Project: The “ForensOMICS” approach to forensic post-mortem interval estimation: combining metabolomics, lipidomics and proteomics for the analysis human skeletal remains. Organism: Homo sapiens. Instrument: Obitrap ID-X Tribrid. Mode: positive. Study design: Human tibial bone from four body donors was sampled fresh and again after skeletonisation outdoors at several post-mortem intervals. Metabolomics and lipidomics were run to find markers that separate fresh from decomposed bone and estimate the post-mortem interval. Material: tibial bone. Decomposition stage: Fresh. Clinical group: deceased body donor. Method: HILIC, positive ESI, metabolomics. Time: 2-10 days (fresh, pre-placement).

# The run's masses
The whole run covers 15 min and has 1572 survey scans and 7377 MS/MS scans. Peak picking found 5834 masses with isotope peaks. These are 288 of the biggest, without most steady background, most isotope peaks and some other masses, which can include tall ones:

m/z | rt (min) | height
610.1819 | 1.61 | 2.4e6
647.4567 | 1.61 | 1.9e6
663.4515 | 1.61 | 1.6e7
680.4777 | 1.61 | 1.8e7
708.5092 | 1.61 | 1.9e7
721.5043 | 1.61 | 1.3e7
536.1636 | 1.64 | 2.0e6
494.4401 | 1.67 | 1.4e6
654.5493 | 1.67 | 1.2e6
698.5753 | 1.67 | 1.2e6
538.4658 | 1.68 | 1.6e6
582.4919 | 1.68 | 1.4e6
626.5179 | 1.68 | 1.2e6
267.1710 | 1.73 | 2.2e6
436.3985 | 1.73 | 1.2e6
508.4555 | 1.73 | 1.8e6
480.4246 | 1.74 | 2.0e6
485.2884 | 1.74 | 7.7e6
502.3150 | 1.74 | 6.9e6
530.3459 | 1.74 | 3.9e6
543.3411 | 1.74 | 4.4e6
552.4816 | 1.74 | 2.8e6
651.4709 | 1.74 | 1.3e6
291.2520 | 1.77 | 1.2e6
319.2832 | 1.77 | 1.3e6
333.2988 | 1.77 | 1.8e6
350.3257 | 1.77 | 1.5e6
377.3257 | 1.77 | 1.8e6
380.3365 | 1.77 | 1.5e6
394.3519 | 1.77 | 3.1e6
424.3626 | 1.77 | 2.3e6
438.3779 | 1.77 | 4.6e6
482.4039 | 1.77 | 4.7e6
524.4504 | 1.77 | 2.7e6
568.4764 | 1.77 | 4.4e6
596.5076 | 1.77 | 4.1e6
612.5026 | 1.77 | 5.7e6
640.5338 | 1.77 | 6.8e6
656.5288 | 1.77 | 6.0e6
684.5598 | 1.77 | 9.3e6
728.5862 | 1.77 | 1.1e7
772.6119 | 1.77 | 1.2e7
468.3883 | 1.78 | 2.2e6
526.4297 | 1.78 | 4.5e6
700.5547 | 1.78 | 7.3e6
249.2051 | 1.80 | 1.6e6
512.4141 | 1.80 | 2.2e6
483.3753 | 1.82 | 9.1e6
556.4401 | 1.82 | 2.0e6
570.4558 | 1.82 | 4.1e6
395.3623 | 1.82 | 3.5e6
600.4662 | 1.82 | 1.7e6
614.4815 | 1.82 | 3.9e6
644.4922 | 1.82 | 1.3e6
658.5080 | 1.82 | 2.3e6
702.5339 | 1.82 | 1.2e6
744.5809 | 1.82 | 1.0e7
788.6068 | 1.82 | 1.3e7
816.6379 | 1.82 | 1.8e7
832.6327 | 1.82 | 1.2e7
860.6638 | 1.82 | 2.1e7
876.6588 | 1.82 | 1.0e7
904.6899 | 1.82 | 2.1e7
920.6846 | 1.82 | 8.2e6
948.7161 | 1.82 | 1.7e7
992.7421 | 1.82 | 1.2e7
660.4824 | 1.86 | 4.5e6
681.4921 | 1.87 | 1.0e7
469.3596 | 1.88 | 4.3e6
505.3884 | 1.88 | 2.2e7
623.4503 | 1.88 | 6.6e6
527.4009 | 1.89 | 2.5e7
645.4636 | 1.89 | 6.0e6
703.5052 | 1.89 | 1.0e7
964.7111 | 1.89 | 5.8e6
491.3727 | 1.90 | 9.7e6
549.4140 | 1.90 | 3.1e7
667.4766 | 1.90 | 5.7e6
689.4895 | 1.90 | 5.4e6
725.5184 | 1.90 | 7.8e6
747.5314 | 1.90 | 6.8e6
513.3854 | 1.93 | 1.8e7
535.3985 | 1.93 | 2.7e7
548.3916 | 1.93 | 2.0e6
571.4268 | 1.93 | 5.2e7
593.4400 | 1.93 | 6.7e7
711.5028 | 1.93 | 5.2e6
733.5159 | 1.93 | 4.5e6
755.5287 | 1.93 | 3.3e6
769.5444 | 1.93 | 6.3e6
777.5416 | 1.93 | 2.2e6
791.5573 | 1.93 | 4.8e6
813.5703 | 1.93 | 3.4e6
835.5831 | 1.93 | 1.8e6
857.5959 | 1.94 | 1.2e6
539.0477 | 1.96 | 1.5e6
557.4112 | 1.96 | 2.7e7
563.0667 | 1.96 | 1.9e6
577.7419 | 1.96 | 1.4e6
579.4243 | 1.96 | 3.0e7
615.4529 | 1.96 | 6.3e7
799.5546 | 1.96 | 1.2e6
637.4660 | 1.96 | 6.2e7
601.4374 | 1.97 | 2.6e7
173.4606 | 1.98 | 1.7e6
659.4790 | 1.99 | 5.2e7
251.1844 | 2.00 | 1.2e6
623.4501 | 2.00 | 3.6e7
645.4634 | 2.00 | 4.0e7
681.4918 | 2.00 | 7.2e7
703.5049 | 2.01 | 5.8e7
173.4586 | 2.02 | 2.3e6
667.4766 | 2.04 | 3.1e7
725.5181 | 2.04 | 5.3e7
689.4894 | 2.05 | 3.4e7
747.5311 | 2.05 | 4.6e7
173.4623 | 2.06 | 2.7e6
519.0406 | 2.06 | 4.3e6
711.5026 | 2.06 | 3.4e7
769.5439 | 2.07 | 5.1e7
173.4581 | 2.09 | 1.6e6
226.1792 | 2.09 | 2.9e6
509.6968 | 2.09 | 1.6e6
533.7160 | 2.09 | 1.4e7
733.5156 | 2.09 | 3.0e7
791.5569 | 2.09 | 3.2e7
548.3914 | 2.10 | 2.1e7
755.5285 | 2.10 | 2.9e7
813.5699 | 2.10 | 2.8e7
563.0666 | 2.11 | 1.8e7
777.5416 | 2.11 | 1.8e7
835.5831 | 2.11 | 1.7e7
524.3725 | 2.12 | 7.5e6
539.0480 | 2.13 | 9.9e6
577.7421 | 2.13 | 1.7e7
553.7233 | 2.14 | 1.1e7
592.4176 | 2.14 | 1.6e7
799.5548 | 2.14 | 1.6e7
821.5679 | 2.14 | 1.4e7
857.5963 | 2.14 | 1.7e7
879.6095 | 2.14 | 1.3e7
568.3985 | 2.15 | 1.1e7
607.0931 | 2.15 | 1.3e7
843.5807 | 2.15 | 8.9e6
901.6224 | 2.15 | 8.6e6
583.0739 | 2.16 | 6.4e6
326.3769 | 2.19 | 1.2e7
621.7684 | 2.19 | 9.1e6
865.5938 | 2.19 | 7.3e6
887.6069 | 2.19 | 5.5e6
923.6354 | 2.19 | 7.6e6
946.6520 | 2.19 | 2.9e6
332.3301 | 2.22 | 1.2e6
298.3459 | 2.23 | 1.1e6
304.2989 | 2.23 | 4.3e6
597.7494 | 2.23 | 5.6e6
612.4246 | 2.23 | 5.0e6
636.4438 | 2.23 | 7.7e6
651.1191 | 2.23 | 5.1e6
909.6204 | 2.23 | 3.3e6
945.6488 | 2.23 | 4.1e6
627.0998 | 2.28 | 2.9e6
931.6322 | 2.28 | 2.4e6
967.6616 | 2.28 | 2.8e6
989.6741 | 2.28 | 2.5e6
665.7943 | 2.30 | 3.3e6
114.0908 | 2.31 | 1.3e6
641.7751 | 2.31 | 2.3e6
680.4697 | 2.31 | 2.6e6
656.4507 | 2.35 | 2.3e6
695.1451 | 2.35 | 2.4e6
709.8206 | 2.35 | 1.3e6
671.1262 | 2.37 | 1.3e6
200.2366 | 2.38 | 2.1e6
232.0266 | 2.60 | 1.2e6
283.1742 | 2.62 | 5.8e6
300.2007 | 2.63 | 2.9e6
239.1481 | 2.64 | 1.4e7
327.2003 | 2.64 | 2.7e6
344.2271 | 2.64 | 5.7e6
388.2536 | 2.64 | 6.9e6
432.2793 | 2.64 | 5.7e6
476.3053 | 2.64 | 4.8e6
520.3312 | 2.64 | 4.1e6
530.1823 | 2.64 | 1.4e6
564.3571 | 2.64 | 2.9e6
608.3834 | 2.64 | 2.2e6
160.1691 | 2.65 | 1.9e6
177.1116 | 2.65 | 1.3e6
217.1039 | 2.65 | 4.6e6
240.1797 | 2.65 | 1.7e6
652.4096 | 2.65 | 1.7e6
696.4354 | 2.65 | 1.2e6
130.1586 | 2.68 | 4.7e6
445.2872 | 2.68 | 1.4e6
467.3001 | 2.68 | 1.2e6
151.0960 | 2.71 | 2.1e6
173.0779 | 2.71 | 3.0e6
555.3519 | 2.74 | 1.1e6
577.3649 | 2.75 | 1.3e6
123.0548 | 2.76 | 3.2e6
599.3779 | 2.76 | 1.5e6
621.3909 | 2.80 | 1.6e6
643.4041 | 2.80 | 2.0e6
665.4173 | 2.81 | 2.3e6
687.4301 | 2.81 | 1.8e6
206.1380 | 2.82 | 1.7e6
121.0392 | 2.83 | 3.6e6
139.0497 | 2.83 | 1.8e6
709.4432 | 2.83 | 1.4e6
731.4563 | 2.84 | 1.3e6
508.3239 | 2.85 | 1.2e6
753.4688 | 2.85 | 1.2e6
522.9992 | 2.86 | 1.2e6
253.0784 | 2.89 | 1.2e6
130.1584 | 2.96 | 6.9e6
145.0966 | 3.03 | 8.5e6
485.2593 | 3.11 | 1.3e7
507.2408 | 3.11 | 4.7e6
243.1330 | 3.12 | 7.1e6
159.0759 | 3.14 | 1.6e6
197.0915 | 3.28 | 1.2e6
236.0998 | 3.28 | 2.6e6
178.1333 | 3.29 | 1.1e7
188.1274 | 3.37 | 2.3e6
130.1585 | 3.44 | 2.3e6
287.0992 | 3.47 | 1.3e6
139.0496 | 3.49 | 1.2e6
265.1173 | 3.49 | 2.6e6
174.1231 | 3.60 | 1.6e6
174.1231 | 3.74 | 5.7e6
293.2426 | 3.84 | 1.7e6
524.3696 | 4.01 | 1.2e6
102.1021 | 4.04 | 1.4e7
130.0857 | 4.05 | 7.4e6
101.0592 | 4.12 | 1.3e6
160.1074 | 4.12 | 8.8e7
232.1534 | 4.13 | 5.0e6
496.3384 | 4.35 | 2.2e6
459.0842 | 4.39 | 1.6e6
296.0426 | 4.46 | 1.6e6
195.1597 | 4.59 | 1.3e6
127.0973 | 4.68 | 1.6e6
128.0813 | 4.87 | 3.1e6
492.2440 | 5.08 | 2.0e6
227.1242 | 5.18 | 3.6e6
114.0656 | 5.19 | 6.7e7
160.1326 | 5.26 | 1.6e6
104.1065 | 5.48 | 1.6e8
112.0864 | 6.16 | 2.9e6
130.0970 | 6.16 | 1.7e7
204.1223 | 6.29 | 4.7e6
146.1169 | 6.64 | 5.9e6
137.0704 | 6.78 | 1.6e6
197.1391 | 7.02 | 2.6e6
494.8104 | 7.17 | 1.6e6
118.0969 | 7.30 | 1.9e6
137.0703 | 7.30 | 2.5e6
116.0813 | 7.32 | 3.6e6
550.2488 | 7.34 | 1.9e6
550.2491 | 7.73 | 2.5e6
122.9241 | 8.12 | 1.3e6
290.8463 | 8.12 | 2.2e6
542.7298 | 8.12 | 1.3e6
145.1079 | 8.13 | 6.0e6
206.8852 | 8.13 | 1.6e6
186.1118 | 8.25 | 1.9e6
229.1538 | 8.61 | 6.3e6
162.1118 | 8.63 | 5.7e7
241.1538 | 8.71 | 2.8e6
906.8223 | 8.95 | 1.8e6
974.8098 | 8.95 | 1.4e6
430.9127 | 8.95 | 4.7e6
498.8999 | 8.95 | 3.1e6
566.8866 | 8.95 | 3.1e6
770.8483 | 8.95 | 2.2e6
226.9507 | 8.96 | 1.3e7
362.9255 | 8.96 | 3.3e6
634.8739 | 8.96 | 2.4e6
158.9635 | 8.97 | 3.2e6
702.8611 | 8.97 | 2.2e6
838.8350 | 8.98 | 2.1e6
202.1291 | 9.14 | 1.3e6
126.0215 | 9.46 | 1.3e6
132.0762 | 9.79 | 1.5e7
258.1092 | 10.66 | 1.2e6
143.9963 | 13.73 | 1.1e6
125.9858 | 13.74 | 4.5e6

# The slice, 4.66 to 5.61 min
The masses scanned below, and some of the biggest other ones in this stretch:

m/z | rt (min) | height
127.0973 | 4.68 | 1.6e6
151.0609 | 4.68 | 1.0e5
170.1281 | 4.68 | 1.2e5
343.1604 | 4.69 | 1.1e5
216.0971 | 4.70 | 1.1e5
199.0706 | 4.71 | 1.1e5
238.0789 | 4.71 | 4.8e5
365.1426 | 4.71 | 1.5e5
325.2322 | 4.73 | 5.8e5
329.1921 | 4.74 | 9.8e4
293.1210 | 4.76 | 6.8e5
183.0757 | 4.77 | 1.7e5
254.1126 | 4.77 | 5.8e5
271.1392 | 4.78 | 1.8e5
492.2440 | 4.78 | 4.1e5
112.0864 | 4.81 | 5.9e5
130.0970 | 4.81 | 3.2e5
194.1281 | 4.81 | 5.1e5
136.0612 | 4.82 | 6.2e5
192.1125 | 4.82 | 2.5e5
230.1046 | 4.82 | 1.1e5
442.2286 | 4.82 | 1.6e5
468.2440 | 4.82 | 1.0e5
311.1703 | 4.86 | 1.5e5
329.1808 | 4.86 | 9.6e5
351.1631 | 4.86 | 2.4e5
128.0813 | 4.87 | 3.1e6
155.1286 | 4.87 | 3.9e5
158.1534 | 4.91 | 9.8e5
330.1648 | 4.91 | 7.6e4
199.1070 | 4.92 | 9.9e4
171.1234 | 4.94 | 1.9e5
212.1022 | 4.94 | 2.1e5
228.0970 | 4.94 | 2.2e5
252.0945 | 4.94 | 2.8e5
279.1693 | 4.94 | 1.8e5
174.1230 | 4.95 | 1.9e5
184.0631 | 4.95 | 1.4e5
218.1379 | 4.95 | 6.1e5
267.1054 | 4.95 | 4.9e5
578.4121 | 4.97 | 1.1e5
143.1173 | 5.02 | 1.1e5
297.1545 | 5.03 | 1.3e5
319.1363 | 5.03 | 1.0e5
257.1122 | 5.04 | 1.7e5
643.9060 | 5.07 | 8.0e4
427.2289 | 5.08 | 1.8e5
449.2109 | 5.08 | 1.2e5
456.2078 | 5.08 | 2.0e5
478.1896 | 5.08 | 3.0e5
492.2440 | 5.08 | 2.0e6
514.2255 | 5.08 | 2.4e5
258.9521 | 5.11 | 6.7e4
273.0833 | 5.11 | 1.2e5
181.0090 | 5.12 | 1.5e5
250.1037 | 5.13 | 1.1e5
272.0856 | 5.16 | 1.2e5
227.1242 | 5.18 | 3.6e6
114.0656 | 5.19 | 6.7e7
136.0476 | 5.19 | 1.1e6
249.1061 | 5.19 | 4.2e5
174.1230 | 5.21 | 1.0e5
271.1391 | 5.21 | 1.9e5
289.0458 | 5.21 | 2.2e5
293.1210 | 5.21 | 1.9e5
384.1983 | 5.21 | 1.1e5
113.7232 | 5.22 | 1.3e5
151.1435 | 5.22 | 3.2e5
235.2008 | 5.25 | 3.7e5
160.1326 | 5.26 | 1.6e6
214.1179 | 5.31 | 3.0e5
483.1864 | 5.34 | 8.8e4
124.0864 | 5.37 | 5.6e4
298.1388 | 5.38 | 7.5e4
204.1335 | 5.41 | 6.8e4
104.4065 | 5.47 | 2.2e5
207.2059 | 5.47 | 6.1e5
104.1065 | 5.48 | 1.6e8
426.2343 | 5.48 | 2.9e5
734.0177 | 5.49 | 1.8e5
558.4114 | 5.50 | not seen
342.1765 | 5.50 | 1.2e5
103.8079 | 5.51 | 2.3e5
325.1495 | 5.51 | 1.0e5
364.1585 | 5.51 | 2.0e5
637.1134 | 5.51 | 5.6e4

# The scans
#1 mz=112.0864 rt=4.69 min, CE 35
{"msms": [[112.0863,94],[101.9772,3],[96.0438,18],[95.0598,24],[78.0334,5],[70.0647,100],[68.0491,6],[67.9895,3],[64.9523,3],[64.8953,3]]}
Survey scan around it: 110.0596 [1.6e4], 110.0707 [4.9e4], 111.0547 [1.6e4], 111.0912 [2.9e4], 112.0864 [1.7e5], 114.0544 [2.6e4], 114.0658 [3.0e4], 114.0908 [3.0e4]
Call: Likely formula C5H9N3 ([M+H]+, ion C5H10N3+). Confidence 0.93.
Peak formulas, by exact mass:
- 68.0491 C4H6N+ loss of CH4N2
- 70.0647 C4H8N+ loss of CH2N2
- 95.0598 C5H7N2+ loss of NH3
- 112.0863 precursor
Candidates for C5H9N3 [M+H]+, with the chance of each:
- 2,5-dihydropyrrole-1-carboximidamide, N=C(N)N1CC=CC1 23%
- 5-imino-3,4-dihydro-2H-pyridin-6-amine, N=C1CCCN=C1N 13%
- 6-methyl-4,5-dihydropyrimidin-2-amine, CC1=NC(N)=NCC1 7%
- none of these 57%

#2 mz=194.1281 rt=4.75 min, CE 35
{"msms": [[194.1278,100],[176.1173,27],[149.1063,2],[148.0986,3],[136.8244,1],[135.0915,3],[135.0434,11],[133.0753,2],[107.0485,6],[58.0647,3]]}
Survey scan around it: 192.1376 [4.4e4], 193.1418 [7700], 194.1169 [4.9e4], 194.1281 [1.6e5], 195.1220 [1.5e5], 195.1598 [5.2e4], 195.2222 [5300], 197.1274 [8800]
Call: Composition C10H16N3O+; not identified further. Confidence 0.98.
Peak formulas, by exact mass:
- 58.0647 C3H8N+
- 107.0485 C7H7O+ loss of C3H9N3
- 133.0753 C8H9N2+ loss of C2H7NO
- 135.0915 C8H11N2+ loss of C2H5NO
- 149.1063 C9H13N2+ loss of CH3NO
- 176.1173 C10H14N3+ loss of H2O
- 194.1278 precursor

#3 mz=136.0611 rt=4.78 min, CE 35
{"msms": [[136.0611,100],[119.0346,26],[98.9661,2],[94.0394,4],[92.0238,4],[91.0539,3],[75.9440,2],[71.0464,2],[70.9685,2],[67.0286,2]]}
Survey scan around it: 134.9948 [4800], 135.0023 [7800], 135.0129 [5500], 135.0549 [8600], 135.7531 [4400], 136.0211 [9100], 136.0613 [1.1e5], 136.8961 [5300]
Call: Composition C5H6N5+; not identified further. Confidence 1.00.
Peak formulas, by exact mass:
- 67.0286 C3H3N2+ loss of C2H3N3
- 92.0238 C4H2N3+ loss of CH4N2
- 94.0394 C4H4N3+ loss of CH2N2
- 119.0346 C5H3N4+ loss of NH3
- 136.0611 precursor

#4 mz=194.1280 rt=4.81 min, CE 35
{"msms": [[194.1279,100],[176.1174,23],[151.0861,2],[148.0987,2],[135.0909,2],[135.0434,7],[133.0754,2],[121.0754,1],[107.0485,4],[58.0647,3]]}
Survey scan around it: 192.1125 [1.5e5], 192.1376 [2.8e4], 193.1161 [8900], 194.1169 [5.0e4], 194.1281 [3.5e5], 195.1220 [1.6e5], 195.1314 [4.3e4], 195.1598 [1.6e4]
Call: Composition C10H16N3O+; not identified further. Confidence 0.98.
Peak formulas, by exact mass:
- 58.0647 C3H8N+
- 107.0485 C7H7O+ loss of C3H9N3
- 121.0754 C7H9N2+ loss of C3H7NO
- 133.0754 C8H9N2+ loss of C2H7NO
- 135.0909 C8H11N2+ loss of C2H5NO
- 151.0861 C8H11N2O+ loss of C2H5N
- 176.1174 C10H14N3+ loss of H2O
- 194.1279 precursor

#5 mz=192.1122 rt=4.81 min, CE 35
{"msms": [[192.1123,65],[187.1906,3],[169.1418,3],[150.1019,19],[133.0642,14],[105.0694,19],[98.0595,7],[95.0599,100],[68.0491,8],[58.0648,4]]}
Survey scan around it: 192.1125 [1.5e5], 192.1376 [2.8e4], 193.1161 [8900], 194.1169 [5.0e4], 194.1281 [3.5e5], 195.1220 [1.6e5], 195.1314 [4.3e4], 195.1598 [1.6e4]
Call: Likely formula C10H13N3O ([M+H]+, ion C10H14N3O+). Confidence 0.75.
Peak formulas, by exact mass:
- 68.0491 C4H6N+
- 95.0599 C5H7N2+ loss of C5H7NO
- 98.0595 C5H8NO+ loss of C5H6N2
- 105.0694 C8H9+ loss of C2H5N3O
- 133.0642 C9H9O+ loss of CH5N3
- 150.1019 C8H12N3+ loss of C2H2O
- 192.1123 precursor
Candidates for C10H13N3O [M+H]+, with the chance of each:
- N-[2-(1H-imidazol-5-yl)ethyl]pent-4-ynamide, C#CCCC(=O)NCCc1cnc[nH]1 34%
- 3-[2-(1H-imidazol-5-yl)ethylamino]cyclopent-2-en-1-one, O=C1C=C(NCCc2cnc[nH]2)CC1 8%
- none of these 58%

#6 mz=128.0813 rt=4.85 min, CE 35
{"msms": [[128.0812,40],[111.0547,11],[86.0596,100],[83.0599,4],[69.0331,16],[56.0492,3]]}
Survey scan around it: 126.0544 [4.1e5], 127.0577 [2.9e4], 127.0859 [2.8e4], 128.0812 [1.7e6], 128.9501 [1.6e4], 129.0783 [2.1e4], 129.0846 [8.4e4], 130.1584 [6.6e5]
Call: Composition C5H10N3O+; not identified further. Confidence 1.00.
Peak formulas, by exact mass:
- 69.0331 C4H5O+ loss of CH5N3
- 83.0599 C4H7N2+ loss of CH3NO
- 86.0596 C4H8NO+ loss of CH2N2
- 111.0547 C5H7N2O+ loss of NH3
- 128.0812 precursor
Candidates, with the chance of each:
- 4-guanidinobutanoic acid, NC(N)=NCCCC(=O)O as [M+H-H2O]+ 7%
- NC1=NCCCC(=O)N1 as [M+H]+ (in silico) 4%
- none of these 89%

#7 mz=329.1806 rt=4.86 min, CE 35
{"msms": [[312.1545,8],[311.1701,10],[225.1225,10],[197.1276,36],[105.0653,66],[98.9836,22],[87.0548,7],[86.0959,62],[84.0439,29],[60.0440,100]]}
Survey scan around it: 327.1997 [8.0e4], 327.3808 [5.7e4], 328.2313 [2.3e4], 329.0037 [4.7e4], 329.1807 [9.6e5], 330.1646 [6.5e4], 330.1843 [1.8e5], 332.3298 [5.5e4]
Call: Likely formula C14H24N4O5 ([M+H]+, ion C14H25N4O5+). Confidence 0.96.
Peak formulas, by exact mass:
- 60.0440 C2H6NO+
- 84.0439 C4H6NO+
- 86.0959 C5H12N+
- 87.0548 C3H7N2O+
- 105.0653 C3H9N2O2+
- 197.1276 C10H17N2O2+
- 225.1225 C11H17N2O3+
- 311.1701 C14H23N4O4+ loss of H2O
- 312.1545 C14H22N3O5+ loss of NH3
Candidates for C14H24N4O5 [M+H]+, with the chance of each:
- CC(C)CC(NC(=O)C1CCC(=O)N1)C(=O)NC(CO)C(N)=O (in silico) 15%
- none of these 85%

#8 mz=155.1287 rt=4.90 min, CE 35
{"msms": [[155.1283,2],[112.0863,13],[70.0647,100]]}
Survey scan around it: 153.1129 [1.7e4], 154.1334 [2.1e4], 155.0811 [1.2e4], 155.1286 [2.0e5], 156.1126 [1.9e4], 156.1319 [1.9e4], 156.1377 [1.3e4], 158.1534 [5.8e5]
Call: Likely formula C7H14N4 ([M+H]+, ion C7H15N4+). Confidence 0.88.
Peak formulas, by exact mass:
- 70.0647 C4H8N+ loss of C3H7N3
- 112.0863 C5H10N3+ loss of C2H5N
- 155.1283 precursor

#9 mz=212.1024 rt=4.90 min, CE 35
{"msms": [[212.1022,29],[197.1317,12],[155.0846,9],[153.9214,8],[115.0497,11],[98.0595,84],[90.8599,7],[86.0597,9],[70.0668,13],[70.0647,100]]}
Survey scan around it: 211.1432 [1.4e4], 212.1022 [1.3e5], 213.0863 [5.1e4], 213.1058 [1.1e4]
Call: Composition C9H14N3O3+; not identified further. Confidence 1.00.
Peak formulas, by exact mass:
- 70.0647 C4H8N+
- 86.0597 C4H8NO+
- 98.0595 C5H8NO+
- 115.0497 C4H7N2O2+ loss of C5H7NO
- 212.1022 precursor

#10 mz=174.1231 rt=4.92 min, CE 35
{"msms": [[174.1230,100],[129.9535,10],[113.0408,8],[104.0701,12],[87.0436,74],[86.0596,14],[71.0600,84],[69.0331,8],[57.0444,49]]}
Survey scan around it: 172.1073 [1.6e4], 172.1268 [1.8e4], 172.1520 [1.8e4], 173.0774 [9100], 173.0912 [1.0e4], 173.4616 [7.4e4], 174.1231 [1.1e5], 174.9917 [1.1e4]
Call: Likely formula C7H15N3O2 ([M+H]+, ion C7H16N3O2+). Confidence 0.96.
Peak formulas, by exact mass:
- 57.0444 C2H5N2+
- 69.0331 C4H5O+
- 71.0600 C3H7N2+
- 86.0596 C4H8NO+ loss of C3H8N2O
- 87.0436 C4H7O2+ loss of C3H9N3
- 104.0701 C4H10NO2+ loss of C3H6N2
- 174.1230 precursor
Candidates for C7H15N3O2 [M+H]+, with the chance of each:
- CN=C(NC)NCCCC(=O)O (in silico) 21%
- none of these 79%

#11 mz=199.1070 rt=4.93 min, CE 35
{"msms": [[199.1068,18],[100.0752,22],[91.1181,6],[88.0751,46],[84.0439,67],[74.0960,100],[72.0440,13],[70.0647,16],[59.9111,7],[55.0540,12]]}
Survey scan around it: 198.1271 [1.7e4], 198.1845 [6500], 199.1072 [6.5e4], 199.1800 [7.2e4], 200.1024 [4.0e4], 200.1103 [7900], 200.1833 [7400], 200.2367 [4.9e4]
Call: Composition C9H15N2O3+; not identified further. Confidence 1.00.
Peak formulas, by exact mass:
- 55.0540 C4H7+
- 70.0647 C4H8N+
- 72.0440 C3H6NO+
- 74.0960 C4H12N+
- 84.0439 C4H6NO+
- 88.0751 C4H10NO+
- 100.0752 C5H10NO+ loss of C4H5NO2
- 199.1068 precursor
Candidates for C9H14N2O3 [M+H]+, with the chance of each:
- 5-(morpholine-4-carbonyl)pyrrolidin-2-one, O=C1CCC(C(=O)N2CCOCC2)N1 46%
- 5-(oxazinane-2-carbonyl)pyrrolidin-2-one, O=C1CCC(C(=O)N2CCCCO2)N1 6%
- none of these 48%

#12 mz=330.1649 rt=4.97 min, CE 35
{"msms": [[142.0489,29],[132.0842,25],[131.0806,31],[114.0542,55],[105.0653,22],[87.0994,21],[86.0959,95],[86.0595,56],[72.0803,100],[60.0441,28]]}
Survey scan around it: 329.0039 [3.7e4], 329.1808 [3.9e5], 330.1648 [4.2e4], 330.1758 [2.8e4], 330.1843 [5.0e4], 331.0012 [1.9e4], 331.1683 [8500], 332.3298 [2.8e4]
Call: Likely formula C14H23N3O6 ([M+H]+, ion C14H24N3O6+). Confidence 0.84. The spectrum may be mixed.
Peak formulas, by exact mass:
- 60.0441 C2H6NO+
- 72.0803 C4H10N+
- 86.0595 C4H8NO+
- 86.0959 C5H12N+
- 105.0653 C3H9N2O2+
- 114.0542 C5H8NO2+
- 131.0806 C5H11N2O2+
- 142.0489 C6H8NO3+

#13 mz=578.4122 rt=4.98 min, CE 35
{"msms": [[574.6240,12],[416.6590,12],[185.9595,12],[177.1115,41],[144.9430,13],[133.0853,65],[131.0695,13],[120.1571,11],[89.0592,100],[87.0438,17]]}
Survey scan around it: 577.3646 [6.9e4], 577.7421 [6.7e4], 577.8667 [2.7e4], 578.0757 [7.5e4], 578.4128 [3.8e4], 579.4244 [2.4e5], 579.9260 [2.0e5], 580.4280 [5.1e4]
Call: Unknown. The spectrum may be mixed.

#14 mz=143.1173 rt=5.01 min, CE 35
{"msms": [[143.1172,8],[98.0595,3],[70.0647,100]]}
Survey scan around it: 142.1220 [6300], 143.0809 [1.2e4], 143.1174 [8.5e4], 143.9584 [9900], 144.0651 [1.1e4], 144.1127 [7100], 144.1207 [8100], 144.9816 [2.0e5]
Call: Composition C7H15N2O+; not identified further. Confidence 0.98.
Peak formulas, by exact mass:
- 70.0647 C4H8N+ loss of C3H7NO
- 143.1172 precursor
Candidates for C7H14N2O [M+H]+, with the chance of each:
- N,N-dimethylpyrrolidine-2-carboxamide, CN(C)C(=O)C1CCCN1 15%
- none of these 85%

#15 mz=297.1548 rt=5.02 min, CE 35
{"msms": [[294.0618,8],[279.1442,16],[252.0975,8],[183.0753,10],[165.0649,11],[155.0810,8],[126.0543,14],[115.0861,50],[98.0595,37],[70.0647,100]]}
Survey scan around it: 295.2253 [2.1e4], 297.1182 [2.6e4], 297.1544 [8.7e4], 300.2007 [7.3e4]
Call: Likely formula C13H20N4O4 ([M+H]+, ion C13H21N4O4+). Confidence 0.95.
Peak formulas, by exact mass:
- 70.0647 C4H8N+
- 98.0595 C5H8NO+
- 115.0861 C5H11N2O+
- 126.0543 C6H8NO2+
- 155.0810 C7H11N2O2+
- 165.0649 C8H9N2O2+
- 183.0753 C8H11N2O3+
- 252.0975 C11H14N3O4+ loss of C2H7N
- 279.1442 C13H19N4O3+ loss of H2O
Candidates for C13H20N4O4 [M+H]+, with the chance of each:
- NC(=O)C1CCCN1C(=O)CNC(=O)C1CCCN1C=O (in silico) 13%
- CC(NC(=O)C1CCC(=O)N1)C(=O)N1CCCC1C(N)=O 4%
- none of these 83%

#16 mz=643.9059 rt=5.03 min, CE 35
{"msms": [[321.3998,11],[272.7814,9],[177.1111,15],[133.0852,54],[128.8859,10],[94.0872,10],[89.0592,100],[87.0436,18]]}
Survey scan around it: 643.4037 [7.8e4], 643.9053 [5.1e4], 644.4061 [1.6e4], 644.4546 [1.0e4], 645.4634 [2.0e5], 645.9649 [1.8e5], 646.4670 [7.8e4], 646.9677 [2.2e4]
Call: No confident match or formula. The spectrum may be mixed.

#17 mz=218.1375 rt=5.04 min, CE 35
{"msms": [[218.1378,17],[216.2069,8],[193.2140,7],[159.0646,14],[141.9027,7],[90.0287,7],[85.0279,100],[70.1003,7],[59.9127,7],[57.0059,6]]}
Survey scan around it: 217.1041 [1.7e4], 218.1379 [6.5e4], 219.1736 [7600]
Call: Ion formula probably C10H20NO4+. Confidence 0.75.
Peak formulas, by exact mass:
- 85.0279 C4H5O2+
- 159.0646 C7H11O4+ loss of C3H9N
- 218.1378 precursor

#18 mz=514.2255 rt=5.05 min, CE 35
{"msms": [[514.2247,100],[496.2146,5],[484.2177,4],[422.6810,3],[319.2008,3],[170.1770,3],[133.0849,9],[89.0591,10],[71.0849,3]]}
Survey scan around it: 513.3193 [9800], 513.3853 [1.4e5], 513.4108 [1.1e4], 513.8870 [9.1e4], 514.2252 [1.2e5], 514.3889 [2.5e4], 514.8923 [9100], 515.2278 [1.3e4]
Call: Ion formula probably C23H33N5NaO7+. A better scan would help confirm this. Confidence 0.71.
Peak formulas, by exact mass:
- 71.0849 C5H11+
- 89.0591 C4H9O2+
- 133.0849 C6H13O3+
- 496.2146 C23H31N5NaO6+ loss of H2O
- 514.2247 precursor

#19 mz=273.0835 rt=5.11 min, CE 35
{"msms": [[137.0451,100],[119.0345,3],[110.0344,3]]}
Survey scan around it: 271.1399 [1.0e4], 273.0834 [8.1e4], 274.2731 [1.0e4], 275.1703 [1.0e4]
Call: Composition C10H9N8O2+; not identified further. Confidence 0.98.
Peak formulas, by exact mass:
- 137.0451 C5H5N4O+

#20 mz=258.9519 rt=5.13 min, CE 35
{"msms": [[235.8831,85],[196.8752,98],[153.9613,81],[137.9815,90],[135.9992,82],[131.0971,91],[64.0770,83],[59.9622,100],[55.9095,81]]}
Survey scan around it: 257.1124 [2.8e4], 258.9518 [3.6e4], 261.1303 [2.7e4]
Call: Reads as inorganic or metal-containing ion. Confidence 0.65.

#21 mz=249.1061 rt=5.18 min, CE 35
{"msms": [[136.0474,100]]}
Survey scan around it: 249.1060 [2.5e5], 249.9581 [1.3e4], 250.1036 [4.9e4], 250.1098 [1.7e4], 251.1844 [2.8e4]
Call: Ion formula probably C8H14N6NaO2+. Confidence 0.51.
Peak formulas, by exact mass:
- 136.0474 C4H7N3NaO+

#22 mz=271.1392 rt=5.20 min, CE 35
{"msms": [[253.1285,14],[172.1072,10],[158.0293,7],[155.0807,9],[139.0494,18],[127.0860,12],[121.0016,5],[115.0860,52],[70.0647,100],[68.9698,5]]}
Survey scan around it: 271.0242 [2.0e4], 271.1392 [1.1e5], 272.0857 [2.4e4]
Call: Likely formula C11H18N4O4 ([M+H]+, ion C11H19N4O4+). Confidence 0.99.
Peak formulas, by exact mass:
- 70.0647 C4H8N+
- 115.0860 C5H11N2O+
- 127.0860 C6H11N2O+
- 139.0494 C6H7N2O2+
- 155.0807 C7H11N2O2+
- 172.1072 C7H14N3O2+ loss of C4H5NO2
- 253.1285 C11H17N4O3+ loss of H2O
Candidates for C11H18N4O4 [M+H]+, with the chance of each:
- CC(=O)NCC(=O)NCC(=O)N1CCCC1C(N)=O (in silico) 19%
- none of these 81%

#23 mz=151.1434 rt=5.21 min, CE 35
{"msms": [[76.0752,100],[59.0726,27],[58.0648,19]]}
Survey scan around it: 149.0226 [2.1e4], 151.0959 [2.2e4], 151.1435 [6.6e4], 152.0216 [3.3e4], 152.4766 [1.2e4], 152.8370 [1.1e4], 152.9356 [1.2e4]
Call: Composition C6H19N2O2+; not identified further. Confidence 1.00.
Peak formulas, by exact mass:
- 58.0648 C3H8N+
- 76.0752 C3H10NO+ loss of C3H9NO

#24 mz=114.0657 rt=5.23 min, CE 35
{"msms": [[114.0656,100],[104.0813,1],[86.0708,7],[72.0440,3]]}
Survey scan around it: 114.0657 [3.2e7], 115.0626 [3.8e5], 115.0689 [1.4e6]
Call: Composition C4H8N3O+; not identified further. May be an in-source fragment. Confidence 1.00.
Peak formulas, by exact mass:
- 72.0440 C3H6NO+ loss of CH2N2
- 86.0708 C3H8N3+ loss of CO
- 114.0656 precursor

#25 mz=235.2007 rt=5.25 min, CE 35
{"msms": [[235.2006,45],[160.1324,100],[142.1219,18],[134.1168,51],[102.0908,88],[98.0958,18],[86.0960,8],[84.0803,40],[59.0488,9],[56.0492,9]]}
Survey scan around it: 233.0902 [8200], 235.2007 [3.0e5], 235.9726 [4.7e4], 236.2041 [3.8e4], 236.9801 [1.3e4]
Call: Composition C11H27N2O3+; not identified further. Confidence 1.00.
Peak formulas, by exact mass:
- 56.0492 C3H6N+
- 59.0488 C3H7O+
- 84.0803 C5H10N+
- 86.0960 C5H12N+
- 98.0958 C6H12N+
- 102.0908 C5H12NO+
- 134.1168 C6H16NO2+
- 142.1219 C8H16NO+
- 160.1324 C8H18NO2+ loss of C3H9NO
- 235.2006 precursor

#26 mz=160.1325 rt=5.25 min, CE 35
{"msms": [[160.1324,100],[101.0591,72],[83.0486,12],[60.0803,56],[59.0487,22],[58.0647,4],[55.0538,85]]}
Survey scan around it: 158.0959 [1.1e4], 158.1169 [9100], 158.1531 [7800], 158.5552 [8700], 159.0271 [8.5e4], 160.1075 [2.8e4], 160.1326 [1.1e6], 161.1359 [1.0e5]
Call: Composition C8H18NO2+; not identified further. May be an in-source fragment. Confidence 1.00.
Peak formulas, by exact mass:
- 55.0538 C4H7+
- 58.0647 C3H8N+
- 59.0487 C3H7O+
- 60.0803 C3H10N+
- 83.0486 C5H7O+
- 101.0591 C5H9O2+ loss of C3H9N
- 160.1324 precursor

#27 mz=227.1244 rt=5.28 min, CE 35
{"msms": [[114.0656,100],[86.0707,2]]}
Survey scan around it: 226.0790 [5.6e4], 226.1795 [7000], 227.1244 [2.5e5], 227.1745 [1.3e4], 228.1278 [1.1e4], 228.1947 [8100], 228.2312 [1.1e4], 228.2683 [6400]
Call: Comes out with scan 24, and together they fit one molecule, C4H7N3O, as [M+H]+ there and [2M+H]+ here. The ion is then C8H15N6O2+.
Peak formulas, by exact mass:
- 114.0656 C4H8N3O+

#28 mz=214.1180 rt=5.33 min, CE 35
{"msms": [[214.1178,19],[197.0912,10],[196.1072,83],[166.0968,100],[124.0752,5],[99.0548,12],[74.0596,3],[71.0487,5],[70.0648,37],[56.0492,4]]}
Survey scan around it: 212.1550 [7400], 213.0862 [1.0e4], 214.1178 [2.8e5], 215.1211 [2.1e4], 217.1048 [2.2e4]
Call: Likely formula C9H15N3O3 ([M+H]+, ion C9H16N3O3+). Confidence 0.74.
Peak formulas, by exact mass:
- 56.0492 C3H6N+
- 70.0648 C4H8N+
- 71.0487 C4H7O+
- 99.0548 C4H7N2O+
- 124.0752 C7H10NO+ loss of C2H6N2O2
- 166.0968 C8H12N3O+ loss of CH4O2
- 196.1072 C9H14N3O2+ loss of H2O
- 197.0912 C9H13N2O3+ loss of NH3
- 214.1178 precursor

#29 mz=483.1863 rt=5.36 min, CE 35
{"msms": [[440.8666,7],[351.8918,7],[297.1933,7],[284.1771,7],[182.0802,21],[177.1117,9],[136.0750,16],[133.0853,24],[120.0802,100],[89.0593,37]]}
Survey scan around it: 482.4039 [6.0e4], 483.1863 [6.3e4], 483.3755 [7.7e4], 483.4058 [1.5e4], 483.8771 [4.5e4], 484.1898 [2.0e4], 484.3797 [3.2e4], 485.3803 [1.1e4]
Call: No confident match or formula. The spectrum may be mixed.

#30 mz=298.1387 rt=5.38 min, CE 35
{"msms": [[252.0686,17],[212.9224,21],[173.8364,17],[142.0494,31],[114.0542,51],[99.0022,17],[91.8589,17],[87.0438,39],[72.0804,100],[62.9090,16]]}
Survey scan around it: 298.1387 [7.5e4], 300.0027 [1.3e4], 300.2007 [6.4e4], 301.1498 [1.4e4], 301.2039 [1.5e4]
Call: Composition C13H20N3O5+; not identified further. Confidence 0.97.
Peak formulas, by exact mass:
- 72.0804 C4H10N+
- 87.0438 C4H7O2+
- 114.0542 C5H8NO2+
- 142.0494 C6H8NO3+

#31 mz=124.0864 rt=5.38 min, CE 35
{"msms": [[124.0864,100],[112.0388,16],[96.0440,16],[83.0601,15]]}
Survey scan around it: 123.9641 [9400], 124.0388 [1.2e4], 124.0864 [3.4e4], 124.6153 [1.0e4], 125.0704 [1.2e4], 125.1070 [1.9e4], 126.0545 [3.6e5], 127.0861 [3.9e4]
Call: Composition C6H10N3+; not identified further. A better scan would help confirm this.

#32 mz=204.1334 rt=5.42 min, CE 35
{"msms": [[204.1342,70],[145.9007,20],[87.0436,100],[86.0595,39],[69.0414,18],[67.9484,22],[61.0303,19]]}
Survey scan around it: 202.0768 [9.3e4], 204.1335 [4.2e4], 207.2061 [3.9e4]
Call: Likely formula C8H17N3O3 ([M+H]+, ion C8H18N3O3+). A better scan would help confirm this. Confidence 0.92.
Peak formulas, by exact mass:
- 86.0595 C4H8NO+
- 87.0436 C4H7O2+
- 204.1342 precursor
Candidates for C8H17N3O3 [M+H]+, with the chance of each:
- NC(N)=NCCCC(=O)OCCCO (in silico) 13%
- none of these 87%

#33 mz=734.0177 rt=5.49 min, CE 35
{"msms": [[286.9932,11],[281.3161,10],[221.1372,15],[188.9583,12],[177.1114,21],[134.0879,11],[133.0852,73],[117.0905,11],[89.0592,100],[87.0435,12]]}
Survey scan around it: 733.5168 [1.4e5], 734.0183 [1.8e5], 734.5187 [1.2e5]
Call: Not annotated. The spectrum may be mixed.

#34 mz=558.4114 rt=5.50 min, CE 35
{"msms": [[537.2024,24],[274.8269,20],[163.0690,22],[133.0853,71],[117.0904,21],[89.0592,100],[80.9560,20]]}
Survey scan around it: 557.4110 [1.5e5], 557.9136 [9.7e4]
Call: Unassigned.

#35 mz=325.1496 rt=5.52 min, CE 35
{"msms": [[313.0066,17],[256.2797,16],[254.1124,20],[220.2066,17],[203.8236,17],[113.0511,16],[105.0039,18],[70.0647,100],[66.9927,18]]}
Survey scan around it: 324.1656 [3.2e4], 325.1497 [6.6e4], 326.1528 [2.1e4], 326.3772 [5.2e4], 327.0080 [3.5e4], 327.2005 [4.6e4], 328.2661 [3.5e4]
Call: Candidate ion formulas, none certain: C14H21N4O5+, score 0.10.

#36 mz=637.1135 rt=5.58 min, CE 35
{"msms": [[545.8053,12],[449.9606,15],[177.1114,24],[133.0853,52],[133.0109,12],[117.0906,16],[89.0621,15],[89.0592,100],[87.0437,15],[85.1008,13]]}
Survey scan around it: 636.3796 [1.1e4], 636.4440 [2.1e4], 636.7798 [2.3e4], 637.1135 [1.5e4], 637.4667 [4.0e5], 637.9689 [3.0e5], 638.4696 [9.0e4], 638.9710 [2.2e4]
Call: Unassigned. The spectrum may be mixed.

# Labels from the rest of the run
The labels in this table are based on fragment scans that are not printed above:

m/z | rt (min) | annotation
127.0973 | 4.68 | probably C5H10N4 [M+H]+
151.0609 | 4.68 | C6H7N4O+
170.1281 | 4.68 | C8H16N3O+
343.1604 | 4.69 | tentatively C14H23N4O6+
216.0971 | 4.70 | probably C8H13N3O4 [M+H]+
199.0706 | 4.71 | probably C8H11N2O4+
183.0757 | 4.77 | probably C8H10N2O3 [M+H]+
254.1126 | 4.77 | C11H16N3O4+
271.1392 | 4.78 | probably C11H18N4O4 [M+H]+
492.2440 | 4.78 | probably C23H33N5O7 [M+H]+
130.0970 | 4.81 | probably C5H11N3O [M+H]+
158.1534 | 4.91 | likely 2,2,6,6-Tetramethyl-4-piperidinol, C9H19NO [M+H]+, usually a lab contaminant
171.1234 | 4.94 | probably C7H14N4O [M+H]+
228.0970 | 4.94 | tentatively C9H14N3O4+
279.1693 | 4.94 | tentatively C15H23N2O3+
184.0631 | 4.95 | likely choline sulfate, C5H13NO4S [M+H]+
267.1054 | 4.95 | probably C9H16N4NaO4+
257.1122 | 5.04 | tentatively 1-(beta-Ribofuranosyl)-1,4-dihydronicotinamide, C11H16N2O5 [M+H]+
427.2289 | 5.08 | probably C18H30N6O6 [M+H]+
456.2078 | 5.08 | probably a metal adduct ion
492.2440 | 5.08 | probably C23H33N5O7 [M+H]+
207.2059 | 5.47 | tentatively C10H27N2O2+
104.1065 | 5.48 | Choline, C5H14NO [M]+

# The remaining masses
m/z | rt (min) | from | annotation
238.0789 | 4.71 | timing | probably [M+Na]+ of the molecule that gives 216.0971 (C8H13N3O4)
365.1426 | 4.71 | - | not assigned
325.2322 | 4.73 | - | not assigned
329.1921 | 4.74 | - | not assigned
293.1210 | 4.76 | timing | probably [M+Na]+ of the molecule that gives 271.1392 (C11H18N4O4)
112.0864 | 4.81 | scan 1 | probably C5H9N3 [M+H]+
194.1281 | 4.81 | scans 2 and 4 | C10H16N3O+
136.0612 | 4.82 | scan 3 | C5H6N5+
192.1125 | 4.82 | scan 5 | probably C10H13N3O [M+H]+
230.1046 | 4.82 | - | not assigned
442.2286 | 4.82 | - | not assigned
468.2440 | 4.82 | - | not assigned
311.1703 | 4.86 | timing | probably [M+H-H2O]+ of the molecule that gives 329.1808 (C14H24N4O5)
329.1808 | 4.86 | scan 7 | probably C14H24N4O5 [M+H]+
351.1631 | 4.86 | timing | probably [M+Na]+ of the molecule that gives 329.1808 (C14H24N4O5)
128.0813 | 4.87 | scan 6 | C5H10N3O+
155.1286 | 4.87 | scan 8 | probably C7H14N4 [M+H]+
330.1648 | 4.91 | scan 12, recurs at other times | probably C14H23N3O6 [M+H]+ (the spectrum may be mixed) (perhaps background, or a peak's tail)
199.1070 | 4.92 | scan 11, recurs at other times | C9H15N2O3+ (perhaps background, or a peak's tail)
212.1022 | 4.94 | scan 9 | C9H14N3O3+
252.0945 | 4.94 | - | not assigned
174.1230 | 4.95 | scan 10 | probably C7H15N3O2 [M+H]+
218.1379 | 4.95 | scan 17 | tentatively C10H20NO4+
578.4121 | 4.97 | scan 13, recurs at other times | not assigned (perhaps background, or a peak's tail)
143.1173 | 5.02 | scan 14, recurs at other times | C7H15N2O+ (perhaps background, or a peak's tail)
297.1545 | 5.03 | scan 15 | probably C13H20N4O4 [M+H]+
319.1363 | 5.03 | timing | probably [M+Na]+ of the molecule that gives 297.1545 (C13H20N4O4)
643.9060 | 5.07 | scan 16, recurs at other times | not assigned (perhaps background, or a peak's tail)
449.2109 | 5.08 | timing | probably [M+Na]+ of the molecule that gives 427.2289 (C18H30N6O6)
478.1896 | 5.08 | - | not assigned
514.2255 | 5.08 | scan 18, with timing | probably [M+Na]+ of the molecule that gives 492.2440 (C23H33N5O7)
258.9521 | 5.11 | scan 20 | probably an inorganic or metal-containing ion
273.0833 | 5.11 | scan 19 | C10H9N8O2+
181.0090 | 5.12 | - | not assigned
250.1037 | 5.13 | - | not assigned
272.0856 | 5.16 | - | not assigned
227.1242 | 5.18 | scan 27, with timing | probably [2M+H]+ of the molecule that gives 114.0656 (C4H7N3O)
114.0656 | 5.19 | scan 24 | C4H8N3O+, which with 136.0476, 227.1242 and 249.1061 fits [M+H]+ of C4H7N3O
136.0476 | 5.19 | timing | probably [M+Na]+ of the molecule that gives 114.0656 (C4H7N3O)
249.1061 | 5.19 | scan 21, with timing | probably [2M+Na]+ of the molecule that gives 114.0656 (C4H7N3O)
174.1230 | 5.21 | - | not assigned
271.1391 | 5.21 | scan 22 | probably C11H18N4O4 [M+H]+
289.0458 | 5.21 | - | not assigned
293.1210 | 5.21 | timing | probably [M+Na]+ of the molecule that gives 271.1391 (C11H18N4O4)
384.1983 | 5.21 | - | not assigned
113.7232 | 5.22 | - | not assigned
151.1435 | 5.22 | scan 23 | C6H19N2O2+
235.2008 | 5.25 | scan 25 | C11H27N2O3+
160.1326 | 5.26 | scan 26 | C8H18NO2+
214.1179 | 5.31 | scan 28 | probably C9H15N3O3 [M+H]+
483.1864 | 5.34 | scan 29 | not assigned
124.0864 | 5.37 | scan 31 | probably C6H10N3+
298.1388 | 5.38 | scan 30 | C13H20N3O5+
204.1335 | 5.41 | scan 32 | probably C8H17N3O3 [M+H]+
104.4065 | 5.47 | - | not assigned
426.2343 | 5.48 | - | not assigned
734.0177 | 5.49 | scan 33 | not assigned
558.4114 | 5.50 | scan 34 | not assigned
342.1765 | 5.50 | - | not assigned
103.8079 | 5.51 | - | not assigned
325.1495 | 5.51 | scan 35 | not assigned
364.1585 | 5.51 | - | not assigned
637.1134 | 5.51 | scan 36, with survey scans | probably an isotope peak of 636.7789

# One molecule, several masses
- At 4.70 min, 2 masses probably come from one molecule, C8H13N3O4: 216.0971 [M+H]+ and 238.0789 [M+Na]+.
- At 4.78 min, 2 masses probably come from one molecule, C11H18N4O4: 271.1392 [M+H]+ and 293.1210 [M+Na]+.
- At 4.86 min, 3 masses probably come from one molecule, C14H24N4O5: 329.1808 [M+H]+, 351.1631 [M+Na]+ and 311.1703 [M+H-H2O]+.
- At 5.03 min, 2 masses probably come from one molecule, C13H20N4O4: 297.1545 [M+H]+ and 319.1363 [M+Na]+.
- At 5.08 min, 2 masses probably come from one molecule, C23H33N5O7: 492.2440 [M+H]+ and 514.2255 [M+Na]+.
- At 5.08 min, 2 masses probably come from one molecule, C18H30N6O6: 427.2289 [M+H]+ and 449.2109 [M+Na]+.
- At 5.19 min, 4 masses probably come from one molecule, C4H7N3O: 114.0656 [M+H]+, 136.0476 [M+Na]+, 227.1242 [2M+H]+ and 249.1061 [2M+Na]+.
- At 5.21 min, 2 masses probably come from one molecule, C11H18N4O4: 271.1391 [M+H]+ and 293.1210 [M+Na]+.